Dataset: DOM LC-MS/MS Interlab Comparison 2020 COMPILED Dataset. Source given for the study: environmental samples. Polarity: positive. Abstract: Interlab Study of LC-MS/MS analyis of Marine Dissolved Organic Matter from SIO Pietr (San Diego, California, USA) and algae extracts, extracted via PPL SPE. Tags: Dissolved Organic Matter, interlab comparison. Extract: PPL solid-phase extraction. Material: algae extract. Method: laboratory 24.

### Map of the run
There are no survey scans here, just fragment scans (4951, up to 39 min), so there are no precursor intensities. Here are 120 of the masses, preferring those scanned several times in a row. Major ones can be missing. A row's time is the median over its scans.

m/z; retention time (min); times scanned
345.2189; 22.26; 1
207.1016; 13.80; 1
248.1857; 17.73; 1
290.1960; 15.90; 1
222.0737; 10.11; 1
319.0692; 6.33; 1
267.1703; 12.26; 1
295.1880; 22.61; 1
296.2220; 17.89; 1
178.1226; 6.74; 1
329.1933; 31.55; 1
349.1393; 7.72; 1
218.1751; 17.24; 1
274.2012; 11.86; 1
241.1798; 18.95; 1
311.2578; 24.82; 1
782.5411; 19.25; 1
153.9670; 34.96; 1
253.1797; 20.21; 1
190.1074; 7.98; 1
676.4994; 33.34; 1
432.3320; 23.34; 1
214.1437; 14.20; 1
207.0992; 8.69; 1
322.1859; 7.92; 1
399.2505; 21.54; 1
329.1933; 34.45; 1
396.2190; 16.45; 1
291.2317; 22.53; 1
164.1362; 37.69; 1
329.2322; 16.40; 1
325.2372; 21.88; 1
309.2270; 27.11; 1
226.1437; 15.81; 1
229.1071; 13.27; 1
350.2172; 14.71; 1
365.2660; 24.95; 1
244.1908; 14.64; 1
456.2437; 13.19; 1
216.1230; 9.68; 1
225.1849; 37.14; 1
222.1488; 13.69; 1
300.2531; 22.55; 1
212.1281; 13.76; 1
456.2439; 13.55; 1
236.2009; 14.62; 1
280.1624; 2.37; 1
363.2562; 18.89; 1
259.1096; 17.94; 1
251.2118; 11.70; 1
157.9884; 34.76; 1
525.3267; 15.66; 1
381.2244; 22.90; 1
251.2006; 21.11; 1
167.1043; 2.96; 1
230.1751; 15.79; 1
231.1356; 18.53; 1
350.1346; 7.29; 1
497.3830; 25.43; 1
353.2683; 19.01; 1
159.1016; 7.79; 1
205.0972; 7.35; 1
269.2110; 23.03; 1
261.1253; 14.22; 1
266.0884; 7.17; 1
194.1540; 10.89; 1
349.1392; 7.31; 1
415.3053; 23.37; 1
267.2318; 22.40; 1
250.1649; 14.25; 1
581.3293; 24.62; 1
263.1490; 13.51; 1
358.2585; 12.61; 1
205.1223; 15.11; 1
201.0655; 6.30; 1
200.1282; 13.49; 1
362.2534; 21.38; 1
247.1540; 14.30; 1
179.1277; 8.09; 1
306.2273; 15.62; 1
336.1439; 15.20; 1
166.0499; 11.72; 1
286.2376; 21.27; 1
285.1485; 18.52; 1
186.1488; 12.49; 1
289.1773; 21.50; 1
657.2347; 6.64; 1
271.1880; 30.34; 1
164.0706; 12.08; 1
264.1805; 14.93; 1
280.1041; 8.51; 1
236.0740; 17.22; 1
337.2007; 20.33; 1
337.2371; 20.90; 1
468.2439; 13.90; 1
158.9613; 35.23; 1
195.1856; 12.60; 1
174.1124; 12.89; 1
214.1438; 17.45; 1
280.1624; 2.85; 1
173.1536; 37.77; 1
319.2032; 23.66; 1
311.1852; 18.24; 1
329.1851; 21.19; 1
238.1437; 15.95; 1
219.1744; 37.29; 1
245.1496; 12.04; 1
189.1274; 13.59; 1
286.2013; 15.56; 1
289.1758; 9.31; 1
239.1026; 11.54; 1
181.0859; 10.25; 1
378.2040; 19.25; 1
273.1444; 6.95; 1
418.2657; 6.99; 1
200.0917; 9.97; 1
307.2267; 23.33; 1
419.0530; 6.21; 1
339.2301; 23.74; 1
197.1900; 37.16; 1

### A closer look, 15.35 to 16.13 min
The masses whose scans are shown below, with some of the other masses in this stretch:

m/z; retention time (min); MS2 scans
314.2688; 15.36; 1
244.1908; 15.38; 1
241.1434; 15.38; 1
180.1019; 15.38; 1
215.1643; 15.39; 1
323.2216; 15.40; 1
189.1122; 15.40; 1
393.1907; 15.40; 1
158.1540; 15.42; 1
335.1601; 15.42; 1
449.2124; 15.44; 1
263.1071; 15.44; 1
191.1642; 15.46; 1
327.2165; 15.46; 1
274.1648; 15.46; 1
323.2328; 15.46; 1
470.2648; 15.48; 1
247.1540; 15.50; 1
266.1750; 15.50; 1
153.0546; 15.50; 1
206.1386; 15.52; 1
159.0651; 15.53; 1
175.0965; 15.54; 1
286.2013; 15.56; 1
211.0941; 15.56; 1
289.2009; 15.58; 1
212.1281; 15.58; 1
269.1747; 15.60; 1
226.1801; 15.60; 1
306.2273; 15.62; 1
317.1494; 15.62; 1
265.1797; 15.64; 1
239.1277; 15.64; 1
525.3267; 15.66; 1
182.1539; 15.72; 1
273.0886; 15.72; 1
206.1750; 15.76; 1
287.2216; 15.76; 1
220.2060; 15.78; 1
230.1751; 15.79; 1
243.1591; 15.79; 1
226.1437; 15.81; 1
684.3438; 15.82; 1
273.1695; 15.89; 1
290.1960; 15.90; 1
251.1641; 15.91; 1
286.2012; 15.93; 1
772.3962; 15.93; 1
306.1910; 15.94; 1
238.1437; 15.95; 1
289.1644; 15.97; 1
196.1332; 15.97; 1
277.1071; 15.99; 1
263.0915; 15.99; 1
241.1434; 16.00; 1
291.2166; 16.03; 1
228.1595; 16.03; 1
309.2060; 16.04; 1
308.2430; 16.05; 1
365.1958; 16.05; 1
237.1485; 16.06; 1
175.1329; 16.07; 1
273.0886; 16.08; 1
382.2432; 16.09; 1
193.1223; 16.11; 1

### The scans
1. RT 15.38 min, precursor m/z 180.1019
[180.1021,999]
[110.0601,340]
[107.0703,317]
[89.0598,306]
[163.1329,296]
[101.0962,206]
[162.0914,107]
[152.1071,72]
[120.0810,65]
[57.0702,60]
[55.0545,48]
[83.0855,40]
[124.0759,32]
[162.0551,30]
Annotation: Ion C10H14NO2+, likely [M+H]+ of C10H13NO2; structure open. Confidence 0.83.
Assigned peaks:
- 55.0545 C4H7+
- 57.0702 C4H9+
- 83.0855 C6H11+
- 110.0601 C6H8NO+
- 120.0810 C8H10N+
- 124.0759 C7H10NO+
- 152.1071 C9H14NO+
- 162.0914 C10H12NO+
- 180.1021 C10H14NO2+ (precursor)

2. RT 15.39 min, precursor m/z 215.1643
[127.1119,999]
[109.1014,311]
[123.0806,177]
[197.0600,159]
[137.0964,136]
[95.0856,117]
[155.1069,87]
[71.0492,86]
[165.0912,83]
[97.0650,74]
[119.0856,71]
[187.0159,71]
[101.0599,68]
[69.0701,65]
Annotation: Ion C12H23O3+, likely [M+H]+ of C12H22O3; structure open. Confidence 0.89.
Assigned peaks:
- 69.0701 C5H9+
- 71.0492 C4H7O+
- 95.0856 C7H11+
- 97.0650 C6H9O+
- 101.0599 C5H9O2+
- 109.1014 C8H13+
- 119.0856 C9H11+
- 127.1119 C8H15O+
- 137.0964 C9H13O+
- 155.1069 C9H15O2+

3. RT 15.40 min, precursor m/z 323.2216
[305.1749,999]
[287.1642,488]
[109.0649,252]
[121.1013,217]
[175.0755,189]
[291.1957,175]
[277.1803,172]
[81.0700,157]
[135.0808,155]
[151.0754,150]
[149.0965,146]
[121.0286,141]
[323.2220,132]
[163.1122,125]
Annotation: Ion C19H31O4+, likely [M+H]+ of C19H30O4; structure open. Confidence 0.79.
Assigned peaks:
- 81.0700 C6H9+
- 109.0649 C7H9O+
- 121.0286 C7H5O2+
- 135.0808 C9H11O+
- 149.0965 C10H13O+
- 151.0754 C9H11O2+
- 163.1122 C11H15O+
- 175.0755 C11H11O2+
- 277.1803 C17H25O3+
- 291.1957 C18H27O3+
- 323.2220 C19H31O4+ (precursor)

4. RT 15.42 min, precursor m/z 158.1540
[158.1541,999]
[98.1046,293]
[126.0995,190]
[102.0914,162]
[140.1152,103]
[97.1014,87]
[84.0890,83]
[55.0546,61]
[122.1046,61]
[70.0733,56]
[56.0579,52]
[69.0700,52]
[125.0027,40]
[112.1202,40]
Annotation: Ion C9H20NO+, likely [M+H]+ of C9H19NO; structure open.

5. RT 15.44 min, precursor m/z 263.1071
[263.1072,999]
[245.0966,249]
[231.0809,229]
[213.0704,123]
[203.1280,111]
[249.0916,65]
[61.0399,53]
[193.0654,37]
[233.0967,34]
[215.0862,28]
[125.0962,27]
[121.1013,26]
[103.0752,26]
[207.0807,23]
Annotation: The ion is best explained as C18H15O2+.
Assigned peaks:
- 193.0654 C14H9O+
- 207.0807 C15H11O+
- 213.0704 C17H9+
- 215.0862 C17H11+
- 231.0809 C17H11O+
- 233.0967 C17H13O+
- 245.0966 C18H13O+
- 249.0916 C17H13O2+
- 263.1072 C18H15O2+ (precursor)

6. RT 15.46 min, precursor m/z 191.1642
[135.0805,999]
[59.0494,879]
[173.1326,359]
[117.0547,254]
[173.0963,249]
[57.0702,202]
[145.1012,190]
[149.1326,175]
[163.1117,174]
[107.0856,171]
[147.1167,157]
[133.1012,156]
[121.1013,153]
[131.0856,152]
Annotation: Ion C10H23O3+, likely [M+H]+ of C10H22O3; structure open. Some main peaks are unassigned, so the spectrum may be mixed.

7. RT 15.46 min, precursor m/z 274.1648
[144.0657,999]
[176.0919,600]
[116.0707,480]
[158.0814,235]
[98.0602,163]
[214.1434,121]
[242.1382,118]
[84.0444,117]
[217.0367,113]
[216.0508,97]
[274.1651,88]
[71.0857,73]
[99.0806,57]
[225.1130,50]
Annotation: [M+H]+ of C13H23NO5; probably Glu-C8:0, CCCCCCCC(=O)NC(CCC(=O)O)C(=O)O or a near isomer. Confidence 0.74. Class: Carboxylic acids and derivatives.
Assigned peaks:
- 71.0857 C5H11+
- 84.0444 C4H6NO+
- 98.0602 C5H8NO+
- 99.0806 C6H11O+
- 116.0707 C5H10NO2+
- 144.0657 C6H10NO3+
- 158.0814 C7H12NO3+
- 176.0919 C7H14NO4+
- 214.1434 C11H20NO3+
- 225.1130 C12H17O4+
- 242.1382 C12H20NO4+
- 274.1651 C13H24NO5+ (precursor)

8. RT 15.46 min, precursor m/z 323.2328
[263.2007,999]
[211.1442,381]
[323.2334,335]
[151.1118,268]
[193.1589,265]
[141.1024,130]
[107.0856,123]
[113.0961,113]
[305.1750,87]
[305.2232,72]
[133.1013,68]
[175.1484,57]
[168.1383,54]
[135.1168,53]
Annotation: Ion C18H31N2O3+, likely [M+H]+ of C18H30N2O3; structure open. Confidence 0.82.
Assigned peaks:
- 107.0856 C8H11+
- 113.0961 C7H13O+
- 133.1013 C10H13+
- 135.1168 C10H15+
- 141.1024 C7H13N2O+
- 151.1118 C10H15O+
- 168.1383 C10H18NO+
- 175.1484 C13H19+
- 193.1589 C13H21O+
- 211.1442 C11H19N2O2+
- 263.2007 C17H27O2+
- 305.2232 C18H29N2O2+
- 323.2334 C18H31N2O3+ (precursor)

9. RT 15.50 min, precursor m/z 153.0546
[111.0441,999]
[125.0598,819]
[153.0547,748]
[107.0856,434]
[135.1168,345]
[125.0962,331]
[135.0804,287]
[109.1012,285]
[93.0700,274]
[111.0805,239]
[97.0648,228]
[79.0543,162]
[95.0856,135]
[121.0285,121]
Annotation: Ion C8H9O3+, likely [M+H]+ of C8H8O3; structure open. Confidence 0.75.
Assigned peaks:
- 79.0543 C6H7+
- 97.0648 C6H9O+
- 111.0441 C6H7O2+
- 121.0285 C7H5O2+
- 125.0598 C7H9O2+
- 153.0547 C8H9O3+ (precursor)

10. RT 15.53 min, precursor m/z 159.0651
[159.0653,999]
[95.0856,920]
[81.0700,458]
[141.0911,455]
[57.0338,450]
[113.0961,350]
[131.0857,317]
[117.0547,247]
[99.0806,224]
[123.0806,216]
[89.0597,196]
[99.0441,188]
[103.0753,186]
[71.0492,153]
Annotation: Ion C7H11O4+, likely [M+H]+ of C7H10O4; structure open. Confidence 0.84.
Assigned peaks:
- 57.0338 C3H5O+
- 71.0492 C4H7O+
- 81.0700 C6H9+
- 89.0597 C4H9O2+
- 99.0441 C5H7O2+
- 103.0753 C5H11O2+
- 117.0547 C5H9O3+
- 159.0653 C7H11O4+ (precursor)

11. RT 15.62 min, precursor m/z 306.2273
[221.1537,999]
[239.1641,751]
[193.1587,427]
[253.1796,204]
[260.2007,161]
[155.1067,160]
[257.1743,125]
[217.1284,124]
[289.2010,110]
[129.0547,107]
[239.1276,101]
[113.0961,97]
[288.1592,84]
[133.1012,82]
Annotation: Ion C15H32NO5+, likely [M+NH4]+ of C15H28O5; structure open. Confidence 0.92.
Assigned peaks:
- 113.0961 C7H13O+
- 129.0547 C6H9O3+
- 133.1012 C10H13+
- 155.1067 C9H15O2+
- 193.1587 C13H21O+
- 221.1537 C14H21O2+
- 239.1641 C14H23O3+
- 253.1796 C15H25O3+
- 257.1743 C14H25O4+
- 289.2010 C15H29O5+

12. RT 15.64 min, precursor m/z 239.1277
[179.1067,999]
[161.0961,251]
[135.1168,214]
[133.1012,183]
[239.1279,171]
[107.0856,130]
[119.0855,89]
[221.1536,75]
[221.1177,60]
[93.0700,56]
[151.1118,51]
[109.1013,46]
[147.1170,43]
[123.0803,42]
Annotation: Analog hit: Loliolide | CC1(C)CC(O)CC2(C)OC(=O)C=C12 | [M+H]+ | delta +42.0106 | +C2H2O. That gives C13H18O4 ([M+H]+). Reads as an acetyl group added. The link is tentative.
Assigned peaks:
- 93.0700 C7H9+
- 107.0856 C8H11+
- 109.1013 C8H13+
- 119.0855 C9H11+
- 123.0803 C8H11O+
- 133.1012 C10H13+
- 135.1168 C10H15+
- 151.1118 C10H15O+
- 161.0961 C11H13O+
- 179.1067 C11H15O2+
- 221.1177 C13H17O3+
- 239.1279 C13H19O4+ (precursor)

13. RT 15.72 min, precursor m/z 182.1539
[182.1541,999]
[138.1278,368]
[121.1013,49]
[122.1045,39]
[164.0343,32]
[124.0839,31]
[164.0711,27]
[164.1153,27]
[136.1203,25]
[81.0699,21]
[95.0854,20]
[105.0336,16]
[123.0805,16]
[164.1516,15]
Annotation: Ion formula C11H20NO+; adduct and structure open. Confidence 0.97.
Assigned peaks:
- 81.0699 C6H9+
- 95.0854 C7H11+
- 123.0805 C8H11O+
- 138.1278 C9H16N+
- 182.1541 C11H20NO+ (precursor)

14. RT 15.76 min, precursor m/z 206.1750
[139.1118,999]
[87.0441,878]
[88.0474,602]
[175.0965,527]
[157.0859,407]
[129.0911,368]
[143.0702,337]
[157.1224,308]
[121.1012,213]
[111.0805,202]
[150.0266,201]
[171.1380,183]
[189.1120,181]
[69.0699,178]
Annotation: Ion C10H24NO3+, likely [M+NH4]+ of C10H20O3; structure open. Confidence 0.99.
Assigned peaks:
- 69.0699 C5H9+
- 87.0441 C4H7O2+
- 111.0805 C7H11O+
- 129.0911 C7H13O2+
- 139.1118 C9H15O+
- 157.1224 C9H17O2+
- 171.1380 C10H19O2+

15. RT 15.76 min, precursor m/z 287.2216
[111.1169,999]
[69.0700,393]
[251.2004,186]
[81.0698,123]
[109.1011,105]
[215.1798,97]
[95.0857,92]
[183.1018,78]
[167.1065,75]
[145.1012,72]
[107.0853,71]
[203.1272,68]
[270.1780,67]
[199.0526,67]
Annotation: 2,2,4-Trimethyl-1,3-pentadienol diisobutyrate, CC(C)C(=O)OCC(C)(C)C(OC(=O)C(C)C)C(C)C; C16H30O4, [M+H]+. No standard was run. Confidence 0.91. Class: Carboxylic acids and derivatives.
Assigned peaks:
- 69.0700 C5H9+
- 81.0698 C6H9+
- 95.0857 C7H11+
- 107.0853 C8H11+
- 109.1011 C8H13+
- 111.1169 C8H15+
- 145.1012 C11H13+
- 203.1272 C10H19O4+
- 215.1798 C16H23+
- 251.2004 C16H27O2+
Ranked candidates for C16H30O4 [M+H]+:
- 2,2,4-Trimethyl-1,3-pentadienol diisobutyrate, CC(C)C(=O)OCC(C)(C)C(OC(=O)C(C)C)C(C)C 91%
- other 9%

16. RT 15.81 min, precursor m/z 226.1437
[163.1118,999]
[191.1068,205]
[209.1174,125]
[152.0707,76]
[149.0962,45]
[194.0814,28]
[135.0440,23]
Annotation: Ion formula C12H20NO3+; adduct and structure open. Confidence 1.00.
Assigned peaks:
- 149.0962 C10H13O+
- 152.0707 C8H10NO2+
- 163.1118 C11H15O+
- 191.1068 C12H15O2+
- 209.1174 C12H17O3+

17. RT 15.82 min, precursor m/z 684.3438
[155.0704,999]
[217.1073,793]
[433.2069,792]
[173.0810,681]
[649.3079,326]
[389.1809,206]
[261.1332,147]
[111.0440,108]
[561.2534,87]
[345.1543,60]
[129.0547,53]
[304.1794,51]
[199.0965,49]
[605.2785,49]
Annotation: Ion C30H54NO16+, likely [M+NH4]+ of C30H50O16; structure open. Confidence 0.94. Class: Carboxylic acids and derivatives.
Assigned peaks:
- 111.0440 C6H7O2+
- 129.0547 C6H9O3+
- 155.0704 C8H11O3+
- 173.0810 C8H13O4+
- 199.0965 C10H15O4+
- 217.1073 C10H17O5+
- 261.1332 C12H21O6+
- 345.1543 C16H25O8+
- 389.1809 C18H29O9+
- 433.2069 C20H33O10+
- 649.3079 C30H49O15+

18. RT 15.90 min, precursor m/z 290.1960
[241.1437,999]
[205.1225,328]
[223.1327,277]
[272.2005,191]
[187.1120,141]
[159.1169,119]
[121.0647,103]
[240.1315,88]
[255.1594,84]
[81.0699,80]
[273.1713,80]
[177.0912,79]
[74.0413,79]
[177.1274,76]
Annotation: Ion formula C14H28NO5+; adduct and structure open. Confidence 0.99.
Assigned peaks:
- 81.0699 C6H9+
- 121.0647 C8H9O+
- 159.1169 C12H15+
- 177.0912 C11H13O2+
- 177.1274 C12H17O+
- 187.1120 C13H15O+
- 205.1225 C13H17O2+
- 223.1327 C13H19O3+
- 241.1437 C13H21O4+
- 255.1594 C14H23O4+

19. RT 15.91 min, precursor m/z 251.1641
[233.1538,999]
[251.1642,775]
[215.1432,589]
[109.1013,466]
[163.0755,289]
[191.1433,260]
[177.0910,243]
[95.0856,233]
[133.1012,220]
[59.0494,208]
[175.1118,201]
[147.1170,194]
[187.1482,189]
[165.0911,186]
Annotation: Ion formula C15H23O3+; adduct and structure open. Confidence 1.00.
Assigned peaks:
- 59.0494 C3H7O+
- 95.0856 C7H11+
- 109.1013 C8H13+
- 133.1012 C10H13+
- 147.1170 C11H15+
- 163.0755 C10H11O2+
- 165.0911 C10H13O2+
- 175.1118 C12H15O+
- 177.0910 C11H13O2+
- 187.1482 C14H19+
- 191.1433 C13H19O+
- 215.1432 C15H19O+
- 233.1538 C15H21O2+
- 251.1642 C15H23O3+ (precursor)

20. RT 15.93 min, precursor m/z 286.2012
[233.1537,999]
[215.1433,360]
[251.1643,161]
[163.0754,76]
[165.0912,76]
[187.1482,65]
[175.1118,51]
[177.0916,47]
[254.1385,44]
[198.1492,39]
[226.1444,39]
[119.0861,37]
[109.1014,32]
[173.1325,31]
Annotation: Ion C15H28NO4+, likely [M+NH4]+ of C15H24O4; structure open. Confidence 0.98. Class: Prenol lipids.
Assigned peaks:
- 175.1118 C12H15O+
- 187.1482 C14H19+
- 215.1433 C15H19O+
- 233.1537 C15H21O2+
- 251.1643 C15H23O3+

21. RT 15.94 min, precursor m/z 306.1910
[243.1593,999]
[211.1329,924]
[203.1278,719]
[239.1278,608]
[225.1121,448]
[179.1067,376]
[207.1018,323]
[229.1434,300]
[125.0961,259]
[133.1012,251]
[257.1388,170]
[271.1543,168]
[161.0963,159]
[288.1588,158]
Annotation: Ion C14H28NO6+, likely [M+NH4]+ of C14H24O6; structure open. Confidence 0.98.
Assigned peaks:
- 125.0961 C8H13O+
- 133.1012 C10H13+
- 161.0963 C11H13O+
- 179.1067 C11H15O2+
- 203.1278 C10H19O4+
- 207.1018 C12H15O3+
- 211.1329 C12H19O3+
- 225.1121 C12H17O4+
- 229.1434 C12H21O4+
- 239.1278 C13H19O4+
- 243.1593 C13H23O4+
- 257.1388 C13H21O5+
- 271.1543 C14H23O5+

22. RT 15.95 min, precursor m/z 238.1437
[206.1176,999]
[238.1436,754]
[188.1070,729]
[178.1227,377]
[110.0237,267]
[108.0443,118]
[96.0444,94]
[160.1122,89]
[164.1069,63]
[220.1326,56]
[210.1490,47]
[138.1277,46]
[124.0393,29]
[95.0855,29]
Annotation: Ion formula C13H20NO3+; adduct and structure open. Confidence 0.99.
Assigned peaks:
- 96.0444 C5H6NO+
- 108.0443 C6H6NO+
- 110.0237 C5H4NO2+
- 138.1277 C9H16N+
- 160.1122 C11H14N+
- 164.1069 C10H14NO+
- 178.1227 C11H16NO+
- 188.1070 C12H14NO+
- 206.1176 C12H16NO2+
- 210.1490 C12H20NO2+
- 220.1326 C13H18NO2+
- 238.1436 C13H20NO3+ (precursor)

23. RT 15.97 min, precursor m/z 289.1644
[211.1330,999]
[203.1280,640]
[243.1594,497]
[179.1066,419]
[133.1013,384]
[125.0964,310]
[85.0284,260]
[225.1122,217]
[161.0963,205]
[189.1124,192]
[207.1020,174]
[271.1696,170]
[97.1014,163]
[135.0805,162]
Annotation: Appears at about the same time as scan 21, and the two masses fit one molecule, C14H24O6, as [M+NH4]+ there and [M+H]+ here. The ion is then C14H25O6+.
Assigned peaks:
- 85.0284 C4H5O2+
- 97.1014 C7H13+
- 125.0964 C8H13O+
- 133.1013 C10H13+
- 135.0805 C9H11O+
- 161.0963 C11H13O+
- 179.1066 C11H15O2+
- 189.1124 C9H17O4+
- 203.1280 C10H19O4+
- 207.1020 C12H15O3+
- 211.1330 C12H19O3+
- 225.1122 C12H17O4+
- 243.1594 C13H23O4+

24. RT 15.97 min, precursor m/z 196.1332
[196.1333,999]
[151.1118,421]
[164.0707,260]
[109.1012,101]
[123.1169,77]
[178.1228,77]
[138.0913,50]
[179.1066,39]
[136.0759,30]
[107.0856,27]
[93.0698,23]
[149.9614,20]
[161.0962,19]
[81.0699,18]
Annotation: Ion formula C11H18NO2+; adduct and structure open. Confidence 0.99.
Assigned peaks:
- 81.0699 C6H9+
- 93.0698 C7H9+
- 107.0856 C8H11+
- 109.1012 C8H13+
- 123.1169 C9H15+
- 136.0759 C8H10NO+
- 138.0913 C8H12NO+
- 151.1118 C10H15O+
- 161.0962 C11H13O+
- 178.1228 C11H16NO+
- 179.1066 C11H15O2+
- 196.1333 C11H18NO2+ (precursor)

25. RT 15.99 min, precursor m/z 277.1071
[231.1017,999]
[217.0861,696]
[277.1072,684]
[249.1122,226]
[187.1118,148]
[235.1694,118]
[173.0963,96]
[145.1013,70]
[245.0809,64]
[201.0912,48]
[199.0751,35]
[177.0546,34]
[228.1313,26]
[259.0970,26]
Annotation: Ion formula C15H17O5+; adduct and structure open. Confidence 1.00.
Assigned peaks:
- 145.1013 C11H13+
- 173.0963 C12H13O+
- 187.1118 C13H15O+
- 201.0912 C13H13O2+
- 217.0861 C13H13O3+
- 231.1017 C14H15O3+
- 245.0809 C14H13O4+
- 249.1122 C14H17O4+
- 277.1072 C15H17O5+ (precursor)

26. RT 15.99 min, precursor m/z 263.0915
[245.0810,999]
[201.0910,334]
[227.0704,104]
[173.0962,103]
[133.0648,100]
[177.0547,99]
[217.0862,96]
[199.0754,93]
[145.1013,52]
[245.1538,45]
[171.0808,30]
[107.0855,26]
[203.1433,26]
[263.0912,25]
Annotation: Ion C14H15O5+, likely [M+H]+ of C14H14O5; structure open. Confidence 0.84.
Assigned peaks:
- 133.0648 C9H9O+
- 145.1013 C11H13+
- 173.0962 C12H13O+
- 177.0547 C10H9O3+
- 199.0754 C13H11O2+
- 201.0910 C13H13O2+
- 217.0862 C13H13O3+
- 227.0704 C14H11O3+
- 245.0810 C14H13O4+
- 263.0912 C14H15O5+ (precursor)

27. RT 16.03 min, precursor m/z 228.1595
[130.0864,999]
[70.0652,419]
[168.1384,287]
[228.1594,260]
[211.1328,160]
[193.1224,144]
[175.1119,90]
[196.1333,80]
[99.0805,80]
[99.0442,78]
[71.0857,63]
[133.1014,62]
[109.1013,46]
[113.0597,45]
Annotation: Ion formula C12H22NO3+; adduct and structure open. Confidence 1.00. Class: Carboxylic acids and derivatives.
Assigned peaks:
- 70.0652 C4H8N+
- 71.0857 C5H11+
- 99.0442 C5H7O2+
- 99.0805 C6H11O+
- 109.1013 C8H13+
- 113.0597 C6H9O2+
- 130.0864 C6H12NO2+
- 133.1014 C10H13+
- 168.1384 C10H18NO+
- 175.1119 C12H15O+
- 193.1224 C12H17O2+
- 196.1333 C11H18NO2+
- 211.1328 C12H19O3+
- 228.1594 C12H22NO3+ (precursor)

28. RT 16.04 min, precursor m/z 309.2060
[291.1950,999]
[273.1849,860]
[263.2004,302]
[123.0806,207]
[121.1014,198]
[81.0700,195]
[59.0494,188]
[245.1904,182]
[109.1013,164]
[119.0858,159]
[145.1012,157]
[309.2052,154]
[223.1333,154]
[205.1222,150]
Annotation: Ion formula C18H29O4+; adduct and structure open. Confidence 1.00.
Assigned peaks:
- 59.0494 C3H7O+
- 81.0700 C6H9+
- 109.1013 C8H13+
- 119.0858 C9H11+
- 123.0806 C8H11O+
- 145.1012 C11H13+
- 205.1222 C13H17O2+
- 223.1333 C13H19O3+
- 245.1904 C17H25O+
- 263.2004 C17H27O2+
- 273.1849 C18H25O2+
- 291.1950 C18H27O3+
- 309.2052 C18H29O4+ (precursor)

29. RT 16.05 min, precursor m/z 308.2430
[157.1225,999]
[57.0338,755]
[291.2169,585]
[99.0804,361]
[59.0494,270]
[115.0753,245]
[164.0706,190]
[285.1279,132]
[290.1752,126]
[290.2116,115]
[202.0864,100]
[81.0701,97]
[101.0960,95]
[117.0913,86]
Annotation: Ion C15H34NO5+, likely [M+NH4]+ of C15H30O5; structure open. Confidence 0.94.
Assigned peaks:
- 57.0338 C3H5O+
- 59.0494 C3H7O+
- 81.0701 C6H9+
- 99.0804 C6H11O+
- 101.0960 C6H13O+
- 115.0753 C6H11O2+
- 117.0913 C6H13O2+
- 157.1225 C9H17O2+
- 291.2169 C15H31O5+
Ranked candidates for C15H30O5 [M+NH4]+:
- C=CCOCC(C)OCC(C)OCC(C)OCC(C)O 44%
- 2-[2-[2-(2-prop-2-enoxypropoxy)propoxy]propoxy]propan-1-ol, C=CCOC(C)COC(C)COC(C)COC(C)CO 9%
- CC1COC(C)COC(C)COC(C)COC(C)CO1 (in silico) 3%
- other 44%

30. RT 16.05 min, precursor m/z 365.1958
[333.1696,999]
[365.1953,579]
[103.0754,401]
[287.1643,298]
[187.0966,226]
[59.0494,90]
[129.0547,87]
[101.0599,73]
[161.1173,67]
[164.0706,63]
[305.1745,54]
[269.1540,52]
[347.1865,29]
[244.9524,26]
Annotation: Ion C20H29O6+, likely [M+H]+ of C20H28O6; structure open. Confidence 0.84.
Assigned peaks:
- 59.0494 C3H7O+
- 101.0599 C5H9O2+
- 103.0754 C5H11O2+
- 129.0547 C6H9O3+
- 161.1173 C8H17O3+
- 187.0966 C9H15O4+
- 269.1540 C18H21O2+
- 287.1643 C18H23O3+
- 305.1745 C18H25O4+
- 333.1696 C19H25O5+
- 365.1953 C20H29O6+ (precursor)
Ranked candidates for C20H28O6 [M+H]+:
- COC(=O)C1(C)CCCC2(C)C(CCC3=CC(=O)OC3)OC(=O)CCC12 6%
- COC1CC2(CCC3(CCC4OC(=O)C5(C)CCCC3(C)C45)O2)C(=O)O1 6%
- other 88%

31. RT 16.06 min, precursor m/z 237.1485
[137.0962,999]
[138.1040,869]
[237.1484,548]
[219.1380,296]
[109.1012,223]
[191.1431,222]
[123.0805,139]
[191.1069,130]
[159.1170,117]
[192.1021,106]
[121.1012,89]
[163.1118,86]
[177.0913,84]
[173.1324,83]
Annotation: Ion formula C14H21O3+; adduct and structure open. Confidence 1.00.
Assigned peaks:
- 109.1012 C8H13+
- 123.0805 C8H11O+
- 137.0962 C9H13O+
- 159.1170 C12H15+
- 163.1118 C11H15O+
- 173.1324 C13H17+
- 177.0913 C11H13O2+
- 191.1069 C12H15O2+
- 191.1431 C13H19O+
- 219.1380 C14H19O2+
- 237.1484 C14H21O3+ (precursor)

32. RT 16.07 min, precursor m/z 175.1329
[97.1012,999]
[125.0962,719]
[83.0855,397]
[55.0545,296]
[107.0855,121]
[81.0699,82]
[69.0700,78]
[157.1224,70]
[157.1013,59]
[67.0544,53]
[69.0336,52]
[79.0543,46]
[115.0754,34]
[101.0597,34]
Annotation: Ion C9H19O3+, likely [M+H]+ of C9H18O3; structure open. Confidence 0.98.
Assigned peaks:
- 55.0545 C4H7+
- 67.0544 C5H7+
- 69.0336 C4H5O+
- 69.0700 C5H9+
- 79.0543 C6H7+
- 81.0699 C6H9+
- 83.0855 C6H11+
- 97.1012 C7H13+
- 107.0855 C8H11+
- 125.0962 C8H13O+
- 157.1224 C9H17O2+
Ranked candidates for C9H18O3 [M+H]+:
- Methyl 8-hydroxyoctanoate, COC(=O)CCCCCCCO 25%
- CCCCCC(O)CC(=O)OC 3%
- other 72%

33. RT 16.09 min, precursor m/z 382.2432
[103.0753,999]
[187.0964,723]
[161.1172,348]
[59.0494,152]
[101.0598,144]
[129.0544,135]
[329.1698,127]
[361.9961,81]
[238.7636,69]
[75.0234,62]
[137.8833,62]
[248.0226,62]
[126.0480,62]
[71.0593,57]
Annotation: Ion C17H36NO8+, likely [M+NH4]+ of C17H32O8; structure open. Confidence 0.93.
Assigned peaks:
- 59.0494 C3H7O+
- 101.0598 C5H9O2+
- 103.0753 C5H11O2+
- 129.0544 C6H9O3+
- 161.1172 C8H17O3+
- 187.0964 C9H15O4+

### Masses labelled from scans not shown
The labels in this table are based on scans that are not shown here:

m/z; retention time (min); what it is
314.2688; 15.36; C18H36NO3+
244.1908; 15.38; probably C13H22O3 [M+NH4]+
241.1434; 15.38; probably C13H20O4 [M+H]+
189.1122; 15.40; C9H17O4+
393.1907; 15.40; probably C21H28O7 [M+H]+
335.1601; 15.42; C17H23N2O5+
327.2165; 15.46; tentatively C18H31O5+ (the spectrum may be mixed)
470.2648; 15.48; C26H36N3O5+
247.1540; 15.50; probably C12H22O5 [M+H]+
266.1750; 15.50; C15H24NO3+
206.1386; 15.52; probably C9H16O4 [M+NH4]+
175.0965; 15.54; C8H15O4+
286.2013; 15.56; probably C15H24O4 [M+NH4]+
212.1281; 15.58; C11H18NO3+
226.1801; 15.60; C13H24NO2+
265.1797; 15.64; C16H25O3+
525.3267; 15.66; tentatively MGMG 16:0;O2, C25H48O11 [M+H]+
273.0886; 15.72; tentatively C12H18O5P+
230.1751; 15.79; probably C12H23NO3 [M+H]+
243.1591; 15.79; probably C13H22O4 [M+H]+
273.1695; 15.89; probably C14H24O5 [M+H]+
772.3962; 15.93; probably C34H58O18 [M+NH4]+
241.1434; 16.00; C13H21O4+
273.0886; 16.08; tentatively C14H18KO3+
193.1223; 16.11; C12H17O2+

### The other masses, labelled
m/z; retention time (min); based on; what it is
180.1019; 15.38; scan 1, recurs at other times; probably C10H13NO2 [M+H]+ (perhaps background, or a peak's tail)
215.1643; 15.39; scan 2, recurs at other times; probably C12H22O3 [M+H]+ (perhaps background, or a peak's tail)
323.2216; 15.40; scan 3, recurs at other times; probably C19H30O4 [M+H]+ (perhaps background, or a peak's tail)
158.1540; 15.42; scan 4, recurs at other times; probably C9H19NO [M+H]+ (perhaps background, or a peak's tail)
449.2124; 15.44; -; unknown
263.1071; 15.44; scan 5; C18H15O2+
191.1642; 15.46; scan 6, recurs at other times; probably C10H22O3 [M+H]+ (the spectrum may be mixed) (perhaps background, or a peak's tail)
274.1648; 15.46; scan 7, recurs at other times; likely Glu-C8:0 or an isomer, C13H23NO5 [M+H]+ (perhaps background, or a peak's tail)
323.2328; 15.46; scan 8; probably C18H30N2O3 [M+H]+
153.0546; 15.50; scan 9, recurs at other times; probably C8H8O3 [M+H]+ (perhaps background, or a peak's tail)
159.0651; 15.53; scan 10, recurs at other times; probably C7H10O4 [M+H]+ (perhaps background, or a peak's tail)
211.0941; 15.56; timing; probably [M+Na]+ of the molecule that gives 206.1386 (C9H16O4)
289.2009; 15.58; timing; probably [M+H]+ of the molecule that gives 306.2273 (C15H28O5)
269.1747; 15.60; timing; probably [M+H]+ of the molecule that gives 286.2013 (C15H24O4)
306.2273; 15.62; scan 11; probably C15H28O5 [M+NH4]+
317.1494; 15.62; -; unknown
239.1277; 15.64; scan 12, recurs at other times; probably C13H18O4 [M+H]+ (perhaps background, or a peak's tail)
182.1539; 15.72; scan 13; C11H20NO+
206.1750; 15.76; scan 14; probably C10H20O3 [M+NH4]+
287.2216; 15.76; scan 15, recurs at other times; 2,2,4-Trimethyl-1,3-pentadienol diisobutyrate, C16H30O4 [M+H]+, usually a lab contaminant (perhaps background, or a peak's tail)
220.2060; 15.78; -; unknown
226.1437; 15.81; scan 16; C12H20NO3+
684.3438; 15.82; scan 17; probably C30H50O16 [M+NH4]+
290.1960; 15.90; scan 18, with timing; probably [M+NH4]+ of the molecule that gives 273.1695 (C14H24O5)
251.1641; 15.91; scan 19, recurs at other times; C15H23O3+ (perhaps background, or a peak's tail)
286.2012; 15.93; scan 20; probably C15H24O4 [M+NH4]+
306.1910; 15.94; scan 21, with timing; probably [M+NH4]+ of the molecule that gives 289.1644 (C14H24O6)
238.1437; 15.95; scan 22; C13H20NO3+
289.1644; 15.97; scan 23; probably C14H24O6 [M+H]+
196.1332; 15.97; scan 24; C11H18NO2+
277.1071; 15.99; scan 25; C15H17O5+
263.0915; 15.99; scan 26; probably C14H14O5 [M+H]+
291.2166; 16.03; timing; probably [M+H]+ of the molecule that gives 308.2430 (C15H30O5)
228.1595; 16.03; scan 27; C12H22NO3+
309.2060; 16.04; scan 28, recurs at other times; C18H29O4+ (perhaps background, or a peak's tail)
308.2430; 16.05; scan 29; probably C15H30O5 [M+NH4]+
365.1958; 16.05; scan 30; probably C20H28O6 [M+H]+
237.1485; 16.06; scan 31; C14H21O3+
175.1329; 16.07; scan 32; probably C9H18O3 [M+H]+
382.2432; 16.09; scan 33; probably C17H32O8 [M+NH4]+

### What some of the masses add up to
- At 15.52 min, 2 masses probably come from one molecule, C9H16O4: 206.1386 [M+NH4]+ and 211.0941 [M+Na]+.
- At 15.56 min, 2 masses probably come from one molecule, C15H24O4: 286.2013 [M+NH4]+ and 269.1747 [M+H]+.
- At 15.62 min, 2 masses probably come from one molecule, C15H28O5: 306.2273 [M+NH4]+ and 289.2009 [M+H]+.
- At 15.89 min, 2 masses probably come from one molecule, C14H24O5: 273.1695 [M+H]+ and 290.1960 [M+NH4]+.
- At 15.97 min, 2 masses probably come from one molecule, C14H24O6: 289.1644 [M+H]+ and 306.1910 [M+NH4]+.
- At 16.05 min, 2 masses probably come from one molecule, C15H30O5: 308.2430 [M+NH4]+ and 291.2166 [M+H]+.